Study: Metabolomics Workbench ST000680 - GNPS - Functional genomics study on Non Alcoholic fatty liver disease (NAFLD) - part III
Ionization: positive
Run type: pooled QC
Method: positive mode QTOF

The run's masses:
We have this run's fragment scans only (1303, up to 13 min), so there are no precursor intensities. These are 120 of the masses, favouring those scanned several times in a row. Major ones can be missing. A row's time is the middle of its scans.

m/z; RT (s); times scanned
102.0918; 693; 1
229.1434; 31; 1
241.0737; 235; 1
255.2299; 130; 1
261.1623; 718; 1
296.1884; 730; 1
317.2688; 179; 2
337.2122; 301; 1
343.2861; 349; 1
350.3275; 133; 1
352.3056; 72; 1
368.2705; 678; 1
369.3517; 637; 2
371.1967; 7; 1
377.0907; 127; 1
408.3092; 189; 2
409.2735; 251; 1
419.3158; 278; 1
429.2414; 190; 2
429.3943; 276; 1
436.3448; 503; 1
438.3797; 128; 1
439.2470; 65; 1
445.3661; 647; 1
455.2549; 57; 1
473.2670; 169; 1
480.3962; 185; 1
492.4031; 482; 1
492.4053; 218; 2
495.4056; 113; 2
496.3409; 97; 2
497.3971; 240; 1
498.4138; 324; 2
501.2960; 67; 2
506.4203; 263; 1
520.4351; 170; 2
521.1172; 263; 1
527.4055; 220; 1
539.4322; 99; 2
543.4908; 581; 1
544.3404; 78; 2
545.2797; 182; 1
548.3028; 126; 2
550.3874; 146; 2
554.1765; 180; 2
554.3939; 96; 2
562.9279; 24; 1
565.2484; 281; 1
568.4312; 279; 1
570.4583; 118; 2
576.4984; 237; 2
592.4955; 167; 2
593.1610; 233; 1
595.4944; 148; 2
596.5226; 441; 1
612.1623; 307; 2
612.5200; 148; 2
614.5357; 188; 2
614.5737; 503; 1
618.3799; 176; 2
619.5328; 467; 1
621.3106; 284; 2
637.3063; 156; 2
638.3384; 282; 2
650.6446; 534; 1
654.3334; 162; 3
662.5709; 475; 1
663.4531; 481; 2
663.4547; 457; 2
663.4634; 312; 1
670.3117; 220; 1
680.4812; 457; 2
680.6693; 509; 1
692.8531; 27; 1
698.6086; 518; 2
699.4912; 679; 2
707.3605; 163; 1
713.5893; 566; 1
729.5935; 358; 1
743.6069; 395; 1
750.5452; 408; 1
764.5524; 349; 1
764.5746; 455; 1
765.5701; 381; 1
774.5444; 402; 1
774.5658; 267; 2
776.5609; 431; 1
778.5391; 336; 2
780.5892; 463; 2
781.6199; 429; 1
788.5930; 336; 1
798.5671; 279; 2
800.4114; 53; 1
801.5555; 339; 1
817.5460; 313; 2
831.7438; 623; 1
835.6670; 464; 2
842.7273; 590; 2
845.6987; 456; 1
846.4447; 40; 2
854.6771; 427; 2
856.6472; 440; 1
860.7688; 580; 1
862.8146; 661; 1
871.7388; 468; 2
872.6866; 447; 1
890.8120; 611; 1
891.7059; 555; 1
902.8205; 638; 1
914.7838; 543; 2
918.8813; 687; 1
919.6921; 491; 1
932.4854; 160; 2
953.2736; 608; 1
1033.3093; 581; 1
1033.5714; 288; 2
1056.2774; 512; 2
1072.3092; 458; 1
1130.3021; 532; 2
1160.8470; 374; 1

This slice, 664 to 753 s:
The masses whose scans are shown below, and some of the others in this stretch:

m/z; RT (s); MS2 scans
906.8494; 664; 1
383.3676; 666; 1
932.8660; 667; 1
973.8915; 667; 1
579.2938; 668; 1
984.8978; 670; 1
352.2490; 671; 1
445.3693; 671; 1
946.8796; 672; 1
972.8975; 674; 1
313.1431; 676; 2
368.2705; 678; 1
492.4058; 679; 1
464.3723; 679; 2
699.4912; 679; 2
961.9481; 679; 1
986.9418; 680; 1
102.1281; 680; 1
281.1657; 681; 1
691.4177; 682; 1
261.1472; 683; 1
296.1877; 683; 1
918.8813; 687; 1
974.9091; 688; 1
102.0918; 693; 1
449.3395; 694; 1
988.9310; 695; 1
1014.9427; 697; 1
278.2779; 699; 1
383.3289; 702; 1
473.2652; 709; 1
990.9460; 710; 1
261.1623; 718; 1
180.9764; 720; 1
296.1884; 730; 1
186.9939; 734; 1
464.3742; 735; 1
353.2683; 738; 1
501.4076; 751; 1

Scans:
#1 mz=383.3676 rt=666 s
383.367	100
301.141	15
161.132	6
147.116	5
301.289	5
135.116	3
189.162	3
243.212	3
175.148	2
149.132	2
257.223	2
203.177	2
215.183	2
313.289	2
Ion formula C28H47+; adduct and structure open. A better scan would help confirm this.

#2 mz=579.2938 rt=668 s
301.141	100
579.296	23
Ion formula probably C32H44NaO8+. Confidence 0.82.
Peaks: m/z 301.141 C16H22NaO4+; m/z 579.296 precursor

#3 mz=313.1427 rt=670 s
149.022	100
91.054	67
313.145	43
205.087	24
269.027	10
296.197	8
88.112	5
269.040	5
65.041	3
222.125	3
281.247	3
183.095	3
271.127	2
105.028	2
Low-mass fragments fit 91.054 C7H7+. Often a marker: 91.054 (benzyl or tropylium); isomers are possible. Tentative formulas, best first: C14H22ClN4O2+, score 0.15. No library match.

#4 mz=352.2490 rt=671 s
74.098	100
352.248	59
Ion formula C20H34NO4+; adduct and structure open. A better scan would help confirm this.

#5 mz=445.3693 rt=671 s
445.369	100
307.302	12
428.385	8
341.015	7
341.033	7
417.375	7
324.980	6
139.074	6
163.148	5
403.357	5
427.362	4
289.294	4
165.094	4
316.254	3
Losses from the precursor: CO to 417.375, C2H2O to 403.357. Low-mass fragments fit 163.148 C12H19+. Formula: undetermined. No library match.

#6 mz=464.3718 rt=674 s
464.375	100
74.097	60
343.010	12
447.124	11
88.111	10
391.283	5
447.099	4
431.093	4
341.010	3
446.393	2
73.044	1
Ion formula probably C28H50NO4+. A better scan would help confirm this. Confidence 0.72.
Peaks: m/z 74.097 C4H12N+; m/z 88.111 C5H14N+; m/z 391.283 C24H39O4+ (C4H11N lost); m/z 464.375 precursor

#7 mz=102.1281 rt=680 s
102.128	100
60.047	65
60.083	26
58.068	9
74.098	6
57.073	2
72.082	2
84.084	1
Ion formula probably C6H16N+.

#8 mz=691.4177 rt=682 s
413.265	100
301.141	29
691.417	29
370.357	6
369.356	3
Ion formula probably C40H60NaO8+. Confidence 0.68.
Peaks: m/z 301.141 C16H22NaO4+; m/z 413.265 C24H38NaO4+; m/z 691.417 precursor

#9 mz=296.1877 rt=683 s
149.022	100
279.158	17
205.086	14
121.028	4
[M+NH4]+ of C16H22O4; probably Dibutyl phthalate, CCCCOC(=O)c1ccccc1C(=O)OCCCC or a near isomer. Confidence 0.90. Class: Benzene and substituted derivatives.
Ranked candidates for C16H22O4 [M+NH4]+: Dibutyl phthalate, CCCCOC(=O)c1ccccc1C(=O)OCCCC: 45%; Diisobutyl phthalate, CC(C)COC(=O)c1ccccc1C(=O)OCC(C)C: 3%; something else: 52%
Peaks: m/z 121.028 C7H5O2+; m/z 149.022 C8H5O3+; m/z 279.158 C16H23O4+ (NH3 lost)

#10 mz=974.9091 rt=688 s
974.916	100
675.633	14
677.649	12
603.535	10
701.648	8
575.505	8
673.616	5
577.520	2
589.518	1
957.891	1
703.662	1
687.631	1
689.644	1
Ion formula C62H120NO6+; adduct and structure open.

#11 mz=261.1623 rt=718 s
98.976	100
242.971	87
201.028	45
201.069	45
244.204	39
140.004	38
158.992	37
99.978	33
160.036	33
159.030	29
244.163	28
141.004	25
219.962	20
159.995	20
Formula: undetermined. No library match.

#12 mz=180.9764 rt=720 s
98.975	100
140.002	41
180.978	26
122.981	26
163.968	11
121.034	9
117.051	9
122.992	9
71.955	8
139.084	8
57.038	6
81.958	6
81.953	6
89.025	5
Likely inorganic or metal-containing ion. Confidence 0.80.

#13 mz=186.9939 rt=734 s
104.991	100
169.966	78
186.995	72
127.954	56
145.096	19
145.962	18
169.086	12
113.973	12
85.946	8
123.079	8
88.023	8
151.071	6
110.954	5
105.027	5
Losses from the precursor: NH3 to 169.966. Formula: undetermined. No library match.

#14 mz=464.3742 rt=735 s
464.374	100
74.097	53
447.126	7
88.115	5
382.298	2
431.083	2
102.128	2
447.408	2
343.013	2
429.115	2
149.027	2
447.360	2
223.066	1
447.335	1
Ion formula probably C28H50NO4+. Confidence 0.75. Class: Steroids and steroid derivatives. A better scan would help confirm this.
Peaks: m/z 74.097 C4H12N+; m/z 102.128 C6H16N+; m/z 464.374 precursor

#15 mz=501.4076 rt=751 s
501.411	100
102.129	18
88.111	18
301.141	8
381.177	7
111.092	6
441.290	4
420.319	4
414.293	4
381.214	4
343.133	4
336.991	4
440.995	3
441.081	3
Low-mass fragments fit 111.092 C6H11N2+, 88.111 C5H14N+. Formula: undetermined. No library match.

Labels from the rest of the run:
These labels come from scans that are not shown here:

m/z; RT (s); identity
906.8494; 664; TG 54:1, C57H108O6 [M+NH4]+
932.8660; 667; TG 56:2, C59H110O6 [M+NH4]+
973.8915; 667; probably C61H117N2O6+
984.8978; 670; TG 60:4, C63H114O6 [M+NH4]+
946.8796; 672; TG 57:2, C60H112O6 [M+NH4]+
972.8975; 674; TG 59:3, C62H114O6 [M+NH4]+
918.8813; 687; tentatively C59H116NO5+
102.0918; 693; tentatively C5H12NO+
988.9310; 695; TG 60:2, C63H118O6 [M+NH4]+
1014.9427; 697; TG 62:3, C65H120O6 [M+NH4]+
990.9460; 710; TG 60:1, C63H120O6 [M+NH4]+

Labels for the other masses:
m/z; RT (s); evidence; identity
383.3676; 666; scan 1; probably C28H47+
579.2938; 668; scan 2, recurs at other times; tentatively C32H44NaO8+ (perhaps background, or a peak's tail)
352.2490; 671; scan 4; probably C20H34NO4+
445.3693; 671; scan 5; unassigned
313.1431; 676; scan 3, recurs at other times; unassigned (perhaps background, or a peak's tail)
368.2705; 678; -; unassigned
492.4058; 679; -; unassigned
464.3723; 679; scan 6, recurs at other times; tentatively C28H50NO4+ (perhaps background, or a peak's tail)
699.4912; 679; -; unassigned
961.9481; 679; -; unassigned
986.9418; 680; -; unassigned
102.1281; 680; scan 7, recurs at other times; tentatively C6H16N+ (perhaps background, or a peak's tail)
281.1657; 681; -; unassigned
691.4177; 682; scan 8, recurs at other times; tentatively C40H60NaO8+ (perhaps background, or a peak's tail)
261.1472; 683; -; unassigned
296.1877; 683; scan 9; likely Dibutyl phthalate or an isomer, C16H22O4 [M+NH4]+, usually a lab contaminant
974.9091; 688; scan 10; probably C62H120NO6+
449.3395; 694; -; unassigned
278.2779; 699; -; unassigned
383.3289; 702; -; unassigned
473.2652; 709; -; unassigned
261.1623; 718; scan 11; unassigned
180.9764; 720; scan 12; probably an inorganic or metal-containing ion
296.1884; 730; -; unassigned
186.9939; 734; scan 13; unassigned
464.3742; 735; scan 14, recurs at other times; tentatively C28H50NO4+ (perhaps background, or a peak's tail)
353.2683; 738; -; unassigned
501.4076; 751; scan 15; unassigned